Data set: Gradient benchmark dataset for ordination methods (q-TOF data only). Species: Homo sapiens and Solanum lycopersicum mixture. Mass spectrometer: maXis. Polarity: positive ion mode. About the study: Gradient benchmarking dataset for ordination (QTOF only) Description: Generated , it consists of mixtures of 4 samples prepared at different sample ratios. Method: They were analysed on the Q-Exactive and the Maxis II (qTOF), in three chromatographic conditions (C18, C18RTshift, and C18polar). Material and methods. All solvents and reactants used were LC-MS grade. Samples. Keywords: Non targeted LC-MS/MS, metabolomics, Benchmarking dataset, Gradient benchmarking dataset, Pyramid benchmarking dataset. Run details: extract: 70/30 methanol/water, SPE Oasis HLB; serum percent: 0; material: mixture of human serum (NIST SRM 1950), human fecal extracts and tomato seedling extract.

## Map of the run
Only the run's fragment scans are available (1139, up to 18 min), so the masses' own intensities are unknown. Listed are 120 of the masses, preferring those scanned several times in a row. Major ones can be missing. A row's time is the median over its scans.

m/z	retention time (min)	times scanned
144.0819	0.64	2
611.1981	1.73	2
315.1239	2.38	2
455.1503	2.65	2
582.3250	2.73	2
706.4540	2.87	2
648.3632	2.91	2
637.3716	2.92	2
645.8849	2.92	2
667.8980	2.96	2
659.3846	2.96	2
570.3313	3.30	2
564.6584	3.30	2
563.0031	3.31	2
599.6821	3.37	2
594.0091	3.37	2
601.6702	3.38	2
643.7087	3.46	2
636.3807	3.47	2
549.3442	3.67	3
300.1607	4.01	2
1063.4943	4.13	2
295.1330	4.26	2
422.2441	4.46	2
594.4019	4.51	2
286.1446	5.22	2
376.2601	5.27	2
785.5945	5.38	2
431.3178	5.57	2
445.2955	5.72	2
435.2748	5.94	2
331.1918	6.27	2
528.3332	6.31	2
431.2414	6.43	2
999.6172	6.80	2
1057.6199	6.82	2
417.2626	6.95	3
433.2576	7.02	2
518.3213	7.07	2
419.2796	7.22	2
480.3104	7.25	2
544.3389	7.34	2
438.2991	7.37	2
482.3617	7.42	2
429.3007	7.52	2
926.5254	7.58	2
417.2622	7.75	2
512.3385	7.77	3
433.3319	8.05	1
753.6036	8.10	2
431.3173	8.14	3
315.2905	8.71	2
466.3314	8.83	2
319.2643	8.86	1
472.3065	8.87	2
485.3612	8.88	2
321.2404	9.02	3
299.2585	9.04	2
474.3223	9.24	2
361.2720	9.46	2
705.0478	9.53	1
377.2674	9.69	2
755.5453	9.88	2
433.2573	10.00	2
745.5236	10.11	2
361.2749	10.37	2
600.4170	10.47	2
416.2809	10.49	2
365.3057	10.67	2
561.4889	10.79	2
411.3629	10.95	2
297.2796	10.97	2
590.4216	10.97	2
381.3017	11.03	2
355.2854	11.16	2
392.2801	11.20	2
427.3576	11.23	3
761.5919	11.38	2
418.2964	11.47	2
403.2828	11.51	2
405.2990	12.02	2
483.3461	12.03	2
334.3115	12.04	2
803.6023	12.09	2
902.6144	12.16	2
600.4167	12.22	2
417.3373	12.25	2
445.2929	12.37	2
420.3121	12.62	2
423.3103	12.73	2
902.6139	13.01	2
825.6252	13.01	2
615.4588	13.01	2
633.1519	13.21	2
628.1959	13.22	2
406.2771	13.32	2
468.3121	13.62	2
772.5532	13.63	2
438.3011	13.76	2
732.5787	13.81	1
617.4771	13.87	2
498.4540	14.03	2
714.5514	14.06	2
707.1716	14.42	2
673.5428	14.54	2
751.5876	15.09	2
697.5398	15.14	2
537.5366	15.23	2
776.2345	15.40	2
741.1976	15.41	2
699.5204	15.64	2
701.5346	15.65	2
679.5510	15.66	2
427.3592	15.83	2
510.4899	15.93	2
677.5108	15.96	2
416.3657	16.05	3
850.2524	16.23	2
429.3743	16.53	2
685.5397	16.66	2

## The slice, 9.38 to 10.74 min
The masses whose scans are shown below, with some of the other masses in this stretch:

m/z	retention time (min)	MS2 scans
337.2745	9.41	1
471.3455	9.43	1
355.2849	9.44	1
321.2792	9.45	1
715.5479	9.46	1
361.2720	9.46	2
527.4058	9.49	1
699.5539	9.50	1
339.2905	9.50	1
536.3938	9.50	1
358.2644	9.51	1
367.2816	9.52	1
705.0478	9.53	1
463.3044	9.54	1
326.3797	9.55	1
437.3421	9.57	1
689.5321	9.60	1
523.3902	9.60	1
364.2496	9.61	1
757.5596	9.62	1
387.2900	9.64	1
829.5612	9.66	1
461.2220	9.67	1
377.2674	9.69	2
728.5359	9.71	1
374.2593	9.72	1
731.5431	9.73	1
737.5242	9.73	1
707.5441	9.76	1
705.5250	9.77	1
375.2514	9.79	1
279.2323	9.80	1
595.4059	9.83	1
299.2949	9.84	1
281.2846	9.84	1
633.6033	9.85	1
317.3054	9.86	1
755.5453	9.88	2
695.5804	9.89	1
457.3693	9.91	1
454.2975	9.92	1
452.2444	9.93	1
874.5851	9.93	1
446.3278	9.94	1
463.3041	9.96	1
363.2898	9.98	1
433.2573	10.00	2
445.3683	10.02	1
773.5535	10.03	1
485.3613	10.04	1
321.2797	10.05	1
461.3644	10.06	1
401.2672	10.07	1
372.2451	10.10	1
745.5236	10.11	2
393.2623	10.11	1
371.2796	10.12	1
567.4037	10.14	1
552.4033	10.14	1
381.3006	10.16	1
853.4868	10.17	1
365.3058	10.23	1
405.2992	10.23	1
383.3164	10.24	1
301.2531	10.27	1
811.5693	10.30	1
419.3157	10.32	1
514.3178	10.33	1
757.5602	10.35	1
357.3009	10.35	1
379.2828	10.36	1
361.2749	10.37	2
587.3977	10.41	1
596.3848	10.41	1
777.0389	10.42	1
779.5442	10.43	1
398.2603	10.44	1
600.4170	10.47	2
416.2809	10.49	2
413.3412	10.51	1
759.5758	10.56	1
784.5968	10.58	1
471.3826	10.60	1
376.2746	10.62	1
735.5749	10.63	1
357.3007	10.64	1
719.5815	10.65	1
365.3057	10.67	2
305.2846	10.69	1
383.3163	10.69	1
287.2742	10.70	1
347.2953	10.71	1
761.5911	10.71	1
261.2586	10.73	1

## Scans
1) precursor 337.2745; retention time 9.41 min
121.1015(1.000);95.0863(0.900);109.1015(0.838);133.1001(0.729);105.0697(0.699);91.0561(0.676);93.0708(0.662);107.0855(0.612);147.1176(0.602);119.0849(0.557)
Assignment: Composition C21H37O3+; not identified further. A better scan would help confirm this.
Candidates, with the chance of each:
- 18-oxononadeca-9,11-dien-7-yl acetate, CCCCCCC(CC=CC=CCCCCCC(C)=O)OC(C)=O as [M+H]+, p=0.04
- C=CCCCCCCCC(O)C1CC(OC(C)=O)C(CCCCC)O1 as [M+H-H2O]+, p=0.04
- C=CCCCCCCCC(OC(C)=O)C1CC(O)C(CCCCC)O1 as [M+H-H2O]+, p=0.03
- not listed, p=0.89

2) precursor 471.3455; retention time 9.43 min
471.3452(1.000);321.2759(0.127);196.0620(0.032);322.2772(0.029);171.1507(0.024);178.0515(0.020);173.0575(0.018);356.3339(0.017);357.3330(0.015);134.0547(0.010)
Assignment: Best ion formula, uncertain: C28H48NaO4+. A better scan would help confirm this.

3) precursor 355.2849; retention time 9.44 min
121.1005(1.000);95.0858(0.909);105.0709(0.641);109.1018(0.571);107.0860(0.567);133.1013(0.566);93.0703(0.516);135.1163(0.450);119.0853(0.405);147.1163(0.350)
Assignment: Ion C21H39O4+, likely [M+H]+ of C21H38O4; structure open.

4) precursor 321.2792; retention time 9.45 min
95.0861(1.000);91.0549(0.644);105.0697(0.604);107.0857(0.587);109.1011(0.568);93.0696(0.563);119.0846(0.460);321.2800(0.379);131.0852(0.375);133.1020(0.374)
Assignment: Peaks explained: 109.1011 C8H13+, 107.0857 C8H11+, 105.0697 C8H9+, 95.0861 C7H11+, 93.0696 C7H9+, 91.0549 C7H7+. Composition C21H37O2+; not identified further.

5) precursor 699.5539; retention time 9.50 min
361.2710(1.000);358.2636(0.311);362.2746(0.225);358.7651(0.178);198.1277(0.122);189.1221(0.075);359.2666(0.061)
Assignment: Best ion formula, uncertain: C42H76NaO6+.

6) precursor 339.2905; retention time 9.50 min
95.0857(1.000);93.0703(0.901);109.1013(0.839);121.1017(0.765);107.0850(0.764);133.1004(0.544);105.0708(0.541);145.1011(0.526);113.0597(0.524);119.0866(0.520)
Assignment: Composition C21H39O3+; not identified further.

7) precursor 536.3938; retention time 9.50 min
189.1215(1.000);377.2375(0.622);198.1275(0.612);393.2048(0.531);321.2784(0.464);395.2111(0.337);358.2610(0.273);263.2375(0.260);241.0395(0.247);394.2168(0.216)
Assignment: No annotation.

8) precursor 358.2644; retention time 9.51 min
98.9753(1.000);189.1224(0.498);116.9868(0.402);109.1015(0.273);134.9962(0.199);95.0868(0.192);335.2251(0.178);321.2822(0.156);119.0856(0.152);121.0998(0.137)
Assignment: Fragments with one fitting formula: 119.0856 C9H11+, 109.1015 C8H13+.

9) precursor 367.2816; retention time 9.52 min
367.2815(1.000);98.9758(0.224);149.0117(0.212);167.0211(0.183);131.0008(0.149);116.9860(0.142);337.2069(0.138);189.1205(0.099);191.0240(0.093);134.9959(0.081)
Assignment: Not annotated.

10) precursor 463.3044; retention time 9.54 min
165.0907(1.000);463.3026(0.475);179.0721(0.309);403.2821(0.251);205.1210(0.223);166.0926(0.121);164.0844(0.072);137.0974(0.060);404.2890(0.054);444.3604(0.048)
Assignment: Neutral losses: C2H4O2 to 403.2821. Best ion formula, uncertain: C27H43O6+. A better scan would help confirm this.

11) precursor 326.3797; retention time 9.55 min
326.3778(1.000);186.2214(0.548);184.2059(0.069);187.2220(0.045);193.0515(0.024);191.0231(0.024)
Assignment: Tentatively Didecyl-dimethylammonium, CCCCCCCCCC[N+](C)(C)CCCCCCCCCC or a related isomer (C22H48N, [M]+). Class: Organonitrogen compounds. A better scan would help confirm this.

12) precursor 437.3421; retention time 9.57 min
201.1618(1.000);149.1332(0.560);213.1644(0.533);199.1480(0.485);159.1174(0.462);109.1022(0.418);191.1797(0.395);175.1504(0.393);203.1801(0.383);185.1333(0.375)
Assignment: Fragments: 213.1644 C16H21+, 199.1480 C15H19+, 191.1797 C14H23+, 159.1174 C12H15+, 149.1332 C11H17+, 109.1022 C8H13+. Composition C30H45O2+; not identified further. Class: Prenol lipids.

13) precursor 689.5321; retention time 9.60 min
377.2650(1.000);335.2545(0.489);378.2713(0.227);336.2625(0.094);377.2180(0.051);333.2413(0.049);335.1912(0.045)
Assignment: Tentative formulas, best first: C37H73N2O9+ 0.16.

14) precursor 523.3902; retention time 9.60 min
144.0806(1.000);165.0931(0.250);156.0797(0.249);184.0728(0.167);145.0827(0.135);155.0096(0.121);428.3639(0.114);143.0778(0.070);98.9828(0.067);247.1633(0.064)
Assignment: Fragments with one fitting formula: 144.0806 C10H10N+.

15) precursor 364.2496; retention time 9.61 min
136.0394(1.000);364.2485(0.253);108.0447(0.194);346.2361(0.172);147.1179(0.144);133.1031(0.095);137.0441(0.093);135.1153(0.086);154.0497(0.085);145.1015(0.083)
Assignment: Assigned ions: 154.0497 C7H8NO3+, 147.1179 C11H15+, 145.1015 C11H13+, 136.0394 C7H6NO2+, 108.0447 C6H6NO+. Ion C21H34NO4+, likely [M+H]+ of C21H33NO4; structure open.

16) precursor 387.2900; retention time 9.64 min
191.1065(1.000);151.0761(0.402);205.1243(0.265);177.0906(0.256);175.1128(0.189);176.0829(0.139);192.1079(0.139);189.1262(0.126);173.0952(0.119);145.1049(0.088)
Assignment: Assigned product ions: 191.1065 C12H15O2+, 151.0761 C9H11O2+. Best ion formula, uncertain: C25H39O3+.
Candidates, with the chance of each:
- 11'-Carboxy-gamma-chromanol, Cc1c(O)cc2c(c1C)OC(C)(CCCC(C)CCCC(C)CCC(=O)O)CC2 as [M+H-H2O]+, p=0.11
- CCCCCCCC=CCC1(C)CCc2c(C)c(OC(C)=O)c(C)c(C)c2O1 as [M+H]+, p=0.10
- CC(=O)C(C)CCCC(C)=CCCC1(C)CCc2c(C)c(O)c(C)c(C)c2O1 as [M+H]+, p=0.06
- not listed, p=0.73

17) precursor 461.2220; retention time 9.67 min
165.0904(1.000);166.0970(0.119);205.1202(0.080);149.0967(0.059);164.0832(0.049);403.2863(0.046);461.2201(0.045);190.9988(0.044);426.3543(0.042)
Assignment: Fragments with one fitting formula: 166.0970 C8H12N3O+, 149.0967 C10H13O+.

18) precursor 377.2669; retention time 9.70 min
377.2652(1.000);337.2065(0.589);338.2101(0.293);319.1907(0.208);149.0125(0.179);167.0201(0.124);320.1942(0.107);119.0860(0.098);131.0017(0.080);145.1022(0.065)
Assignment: Composition C21H38NaO4+; not identified further. Another ion of the same compound would help confirm this.

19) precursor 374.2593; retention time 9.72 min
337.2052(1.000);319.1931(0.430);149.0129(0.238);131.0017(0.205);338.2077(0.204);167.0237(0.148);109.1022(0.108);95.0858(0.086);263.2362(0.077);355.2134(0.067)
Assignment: Fragments with one fitting formula: 95.0858 C7H11+.

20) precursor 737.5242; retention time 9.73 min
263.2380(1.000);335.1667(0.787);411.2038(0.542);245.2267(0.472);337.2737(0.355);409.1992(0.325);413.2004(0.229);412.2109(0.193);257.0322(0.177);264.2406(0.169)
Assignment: Not annotated.

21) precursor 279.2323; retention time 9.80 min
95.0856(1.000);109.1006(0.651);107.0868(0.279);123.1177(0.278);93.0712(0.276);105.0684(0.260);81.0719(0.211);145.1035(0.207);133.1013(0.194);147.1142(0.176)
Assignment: Composition C18H31O2+; not identified further. A better scan would help confirm this.

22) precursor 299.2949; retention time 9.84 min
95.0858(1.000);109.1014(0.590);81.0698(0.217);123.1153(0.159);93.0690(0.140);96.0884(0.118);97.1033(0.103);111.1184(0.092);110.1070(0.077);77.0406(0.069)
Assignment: Composition C19H39O2+; not identified further. Another ion of the same compound would help confirm this.

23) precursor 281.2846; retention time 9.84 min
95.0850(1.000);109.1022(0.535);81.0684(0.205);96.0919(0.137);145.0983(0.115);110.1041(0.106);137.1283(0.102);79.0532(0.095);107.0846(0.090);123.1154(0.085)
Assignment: Composition C19H37O+; not identified further. Another ion of the same compound would help confirm this.

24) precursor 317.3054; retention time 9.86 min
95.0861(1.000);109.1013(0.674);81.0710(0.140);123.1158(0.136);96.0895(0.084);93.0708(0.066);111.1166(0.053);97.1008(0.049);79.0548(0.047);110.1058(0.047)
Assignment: Ion C19H41O3+, likely [M+H]+ of C19H40O3; structure open. Class: Fatty Acyls.

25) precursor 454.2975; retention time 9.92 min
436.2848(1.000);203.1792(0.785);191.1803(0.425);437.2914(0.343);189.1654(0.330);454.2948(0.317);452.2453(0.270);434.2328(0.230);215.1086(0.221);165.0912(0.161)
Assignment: Not annotated.

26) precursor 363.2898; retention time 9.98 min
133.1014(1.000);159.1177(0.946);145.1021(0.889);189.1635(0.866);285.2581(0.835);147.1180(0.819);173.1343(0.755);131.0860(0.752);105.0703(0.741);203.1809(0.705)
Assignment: Assigned ions: 189.1635 C14H21+, 159.1177 C12H15+, 145.1021 C11H13+, 133.1014 C10H13+. Composition C23H39O3+; not identified further.

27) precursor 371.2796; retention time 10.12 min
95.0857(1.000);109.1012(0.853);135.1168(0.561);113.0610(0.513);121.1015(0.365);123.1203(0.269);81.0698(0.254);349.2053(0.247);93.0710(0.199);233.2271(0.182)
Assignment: Assigned ions: 135.1168 C10H15+, 109.1012 C8H13+, 95.0857 C7H11+. Composition C21H39O5+; not identified further.

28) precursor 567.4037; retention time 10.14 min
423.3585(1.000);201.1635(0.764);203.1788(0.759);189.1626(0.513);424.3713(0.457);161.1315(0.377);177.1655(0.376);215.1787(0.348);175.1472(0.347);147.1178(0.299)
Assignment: Best ion formula, uncertain: C36H55O5+. A better scan would help confirm this.

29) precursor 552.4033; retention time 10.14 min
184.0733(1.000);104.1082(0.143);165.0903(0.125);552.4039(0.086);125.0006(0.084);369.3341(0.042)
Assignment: Fragments: 184.0733 C5H15NO4P+, 165.0903 C10H13O2+, 125.0006 C2H6O4P+. lysophosphatidylcholine; LPC 20:0; C28H58NO7P; [M+H]+.

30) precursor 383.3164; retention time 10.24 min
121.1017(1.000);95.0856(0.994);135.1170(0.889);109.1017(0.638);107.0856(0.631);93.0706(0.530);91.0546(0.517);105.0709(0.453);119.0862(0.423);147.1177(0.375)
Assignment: Fragment formulas: 135.1170 C10H15+, 121.1017 C9H13+, 109.1017 C8H13+, 95.0856 C7H11+. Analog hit: MG 18:3 | [M+H]+ | delta +30.0470 | +C2H6. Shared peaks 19, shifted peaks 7. Likely C23H42O4, observed as [M+H]+. The formula is firmer than the structure.

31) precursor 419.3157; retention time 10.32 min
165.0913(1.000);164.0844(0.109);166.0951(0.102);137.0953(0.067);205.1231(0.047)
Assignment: Peaks explained: 165.0913 C10H13O2+, 137.0953 C9H13O+. Ion C26H43O4+, likely [M+H]+ of C26H42O4; structure open.
Candidates for C26H42O4 [M+H]+, with the chance of each:
- 11'-Carboxy-alpha-chromanol, Cc1c(C)c2c(c(C)c1O)CCC(C)(CCCC(C)CCCC(C)CCC(=O)O)O2, p=0.50
- CCCCCCOCCCCCCC(=O)C1(C)CCc2c(C)c(O)c(C)c(C)c2O1, p=0.03
- not listed, p=0.47

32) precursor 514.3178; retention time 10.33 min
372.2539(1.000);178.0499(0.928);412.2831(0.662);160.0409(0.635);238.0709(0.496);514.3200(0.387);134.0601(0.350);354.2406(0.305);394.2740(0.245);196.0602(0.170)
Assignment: Not annotated.

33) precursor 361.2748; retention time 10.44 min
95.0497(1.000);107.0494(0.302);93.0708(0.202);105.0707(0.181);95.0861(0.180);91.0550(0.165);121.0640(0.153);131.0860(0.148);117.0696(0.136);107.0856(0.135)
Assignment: Assigned ions: 107.0494 C7H7O+, 105.0707 C8H9+, 95.0861 C7H11+, 95.0497 C6H7O+, 93.0708 C7H9+, 91.0550 C7H7+. Composition C23H37O3+; not identified further.

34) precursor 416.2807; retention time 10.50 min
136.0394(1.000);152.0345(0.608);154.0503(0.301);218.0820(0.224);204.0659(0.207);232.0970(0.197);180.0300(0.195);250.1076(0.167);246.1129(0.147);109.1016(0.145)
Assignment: Fragment formulas: 232.0970 C13H14NO3+, 218.0820 C12H12NO3+, 204.0659 C11H10NO3+, 154.0503 C7H8NO3+, 152.0345 C7H6NO3+, 136.0394 C7H6NO2+. Ion C25H38NO4+, likely [M+H]+ of C25H37NO4; structure open.

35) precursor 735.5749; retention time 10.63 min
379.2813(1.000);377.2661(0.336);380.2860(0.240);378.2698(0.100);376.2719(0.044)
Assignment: Assigned ions: 379.2813 C21H40NaO4+, 377.2661 C21H38NaO4+. Composition C42H80NaO8+; not identified further.

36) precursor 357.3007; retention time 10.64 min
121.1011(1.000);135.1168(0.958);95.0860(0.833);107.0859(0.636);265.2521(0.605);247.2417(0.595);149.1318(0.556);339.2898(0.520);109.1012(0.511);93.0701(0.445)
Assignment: Assigned product ions: 135.1168 C10H15+, 121.1011 C9H13+, 95.0860 C7H11+. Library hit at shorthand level: MG 18:1 | C21H40O4 | [M+H]+.

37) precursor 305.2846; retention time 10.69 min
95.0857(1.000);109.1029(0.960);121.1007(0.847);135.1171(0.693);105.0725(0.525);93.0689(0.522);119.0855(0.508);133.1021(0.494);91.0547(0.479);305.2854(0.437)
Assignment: Composition C21H37O+; not identified further. Another ion of the same compound would help confirm this.

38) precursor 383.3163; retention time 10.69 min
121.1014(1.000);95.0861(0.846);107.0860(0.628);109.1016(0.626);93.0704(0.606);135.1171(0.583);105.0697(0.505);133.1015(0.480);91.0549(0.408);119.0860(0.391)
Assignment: Fragments: 135.1171 C10H15+, 121.1014 C9H13+, 109.1016 C8H13+, 107.0860 C8H11+, 95.0861 C7H11+, 93.0704 C7H9+. Ion C23H43O4+, likely [M+H]+ of C23H42O4; structure open.

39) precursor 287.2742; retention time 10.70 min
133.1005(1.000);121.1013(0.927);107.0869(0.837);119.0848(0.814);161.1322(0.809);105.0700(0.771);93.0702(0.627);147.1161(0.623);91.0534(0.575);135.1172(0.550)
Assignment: Fragments with one fitting formula: 161.1322 C12H17+, 135.1172 C10H15+, 121.1013 C9H13+, 105.0700 C8H9+, 93.0702 C7H9+.

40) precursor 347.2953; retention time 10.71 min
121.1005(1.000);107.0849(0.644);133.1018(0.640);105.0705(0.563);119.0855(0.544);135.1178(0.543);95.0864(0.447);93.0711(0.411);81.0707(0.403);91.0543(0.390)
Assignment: Appears at about the same time as scan 38, and together they fit one molecule, C23H42O4, as [M+H]+ there and [M+H-2H2O]+ here. So this ion is probably C23H39O2+.

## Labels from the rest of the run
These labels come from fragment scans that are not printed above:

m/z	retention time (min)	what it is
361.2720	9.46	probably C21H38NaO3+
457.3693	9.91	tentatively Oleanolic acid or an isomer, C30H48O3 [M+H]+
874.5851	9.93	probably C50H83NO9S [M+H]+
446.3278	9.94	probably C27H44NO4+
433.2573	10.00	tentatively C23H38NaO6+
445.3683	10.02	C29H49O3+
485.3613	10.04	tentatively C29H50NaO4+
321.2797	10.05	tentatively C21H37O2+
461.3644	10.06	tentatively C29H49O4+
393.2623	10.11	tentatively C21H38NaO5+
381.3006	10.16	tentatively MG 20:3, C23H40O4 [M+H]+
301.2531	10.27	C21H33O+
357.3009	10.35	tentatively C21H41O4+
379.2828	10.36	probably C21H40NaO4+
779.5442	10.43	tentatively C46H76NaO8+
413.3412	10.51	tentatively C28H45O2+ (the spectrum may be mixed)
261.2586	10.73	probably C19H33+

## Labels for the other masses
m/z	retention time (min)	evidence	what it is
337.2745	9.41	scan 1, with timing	probably [M+H-H2O]+ of the molecule that gives 355.2849 (C21H38O4)
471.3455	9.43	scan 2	tentatively C28H48NaO4+
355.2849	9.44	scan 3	probably C21H38O4 [M+H]+
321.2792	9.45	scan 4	C21H37O2+
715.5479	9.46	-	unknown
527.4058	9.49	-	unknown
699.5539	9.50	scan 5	tentatively C42H76NaO6+
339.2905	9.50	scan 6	C21H39O3+
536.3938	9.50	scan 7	unknown
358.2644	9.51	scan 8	unknown
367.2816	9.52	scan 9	unknown
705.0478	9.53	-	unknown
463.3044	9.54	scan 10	tentatively C27H43O6+
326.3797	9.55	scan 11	tentatively Didecyl-dimethylammonium or an isomer, C22H48N [M]+, usually a lab contaminant
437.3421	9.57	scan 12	C30H45O2+
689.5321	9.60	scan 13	unknown
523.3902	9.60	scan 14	unknown
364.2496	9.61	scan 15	probably C21H33NO4 [M+H]+
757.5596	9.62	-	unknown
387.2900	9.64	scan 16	tentatively C25H39O3+
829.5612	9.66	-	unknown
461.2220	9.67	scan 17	unknown
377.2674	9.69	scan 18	probably C21H38NaO4+
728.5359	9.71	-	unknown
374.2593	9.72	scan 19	unknown
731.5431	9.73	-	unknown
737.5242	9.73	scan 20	unknown
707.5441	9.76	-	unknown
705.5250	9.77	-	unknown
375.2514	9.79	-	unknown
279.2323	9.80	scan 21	probably C18H31O2+
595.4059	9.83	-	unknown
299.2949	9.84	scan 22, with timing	probably [M+H-H2O]+ of the molecule that gives 317.3054 (C19H40O3)
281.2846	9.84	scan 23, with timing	probably [M+H-2H2O]+ of the molecule that gives 317.3054 (C19H40O3)
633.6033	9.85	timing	probably [2M+H]+ of the molecule that gives 317.3054 (C19H40O3)
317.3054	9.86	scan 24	probably C19H40O3 [M+H]+
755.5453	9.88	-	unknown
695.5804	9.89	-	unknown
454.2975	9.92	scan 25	unknown
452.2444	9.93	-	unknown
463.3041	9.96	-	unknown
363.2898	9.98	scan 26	C23H39O3+
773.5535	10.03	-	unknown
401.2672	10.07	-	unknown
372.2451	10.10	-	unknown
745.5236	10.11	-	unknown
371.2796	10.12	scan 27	C21H39O5+
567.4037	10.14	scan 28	tentatively C36H55O5+
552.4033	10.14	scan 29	LPC 20:0, C28H58NO7P [M+H]+
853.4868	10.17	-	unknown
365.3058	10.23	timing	probably [M+H-H2O]+ of the molecule that gives 383.3164 (C23H42O4)
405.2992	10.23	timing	probably [M+Na]+ of the molecule that gives 383.3164 (C23H42O4)
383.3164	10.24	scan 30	probably C23H42O4 [M+H]+
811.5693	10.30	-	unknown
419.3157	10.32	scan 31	probably C26H42O4 [M+H]+
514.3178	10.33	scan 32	unknown
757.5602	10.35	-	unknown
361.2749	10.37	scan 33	C23H37O3+
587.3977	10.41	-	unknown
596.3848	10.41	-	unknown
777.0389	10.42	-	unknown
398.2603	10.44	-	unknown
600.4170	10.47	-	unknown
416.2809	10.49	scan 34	probably C25H37NO4 [M+H]+
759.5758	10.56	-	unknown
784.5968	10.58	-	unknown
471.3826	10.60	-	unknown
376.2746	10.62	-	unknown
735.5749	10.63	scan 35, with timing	probably [2M+Na]+ of the molecule that gives 357.3007 (putatively MG 18:1)
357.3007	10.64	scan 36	putatively MG 18:1, C21H40O4 [M+H]+
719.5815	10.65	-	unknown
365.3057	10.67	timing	probably [M+H-H2O]+ of the molecule that gives 383.3163 (C23H42O4)
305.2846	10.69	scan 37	probably C21H37O+
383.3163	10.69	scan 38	probably C23H42O4 [M+H]+
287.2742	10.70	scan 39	unknown
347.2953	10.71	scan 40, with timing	probably [M+H-2H2O]+ of the molecule that gives 383.3163 (C23H42O4)
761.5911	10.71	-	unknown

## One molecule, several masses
- At 9.44 min, 2 masses probably come from one molecule, C21H38O4: 355.2849 [M+H]+ and 337.2745 [M+H-H2O]+.
- At 9.86 min, 4 masses probably come from one molecule, C19H40O3: 317.3054 [M+H]+, 299.2949 [M+H-H2O]+, 281.2846 [M+H-2H2O]+ and 633.6033 [2M+H]+.
- At 10.24 min, 3 masses probably come from one molecule, C23H42O4: 383.3164 [M+H]+, 405.2992 [M+Na]+ and 365.3058 [M+H-H2O]+.
- At 10.64 min, 2 masses probably come from one molecule, putatively MG 18:1 (C21H40O4): 357.3007 [M+H]+ and 735.5749 [2M+Na]+.
- At 10.69 min, 3 masses probably come from one molecule, C23H42O4: 383.3163 [M+H]+, 365.3057 [M+H-H2O]+ and 347.2953 [M+H-2H2O]+.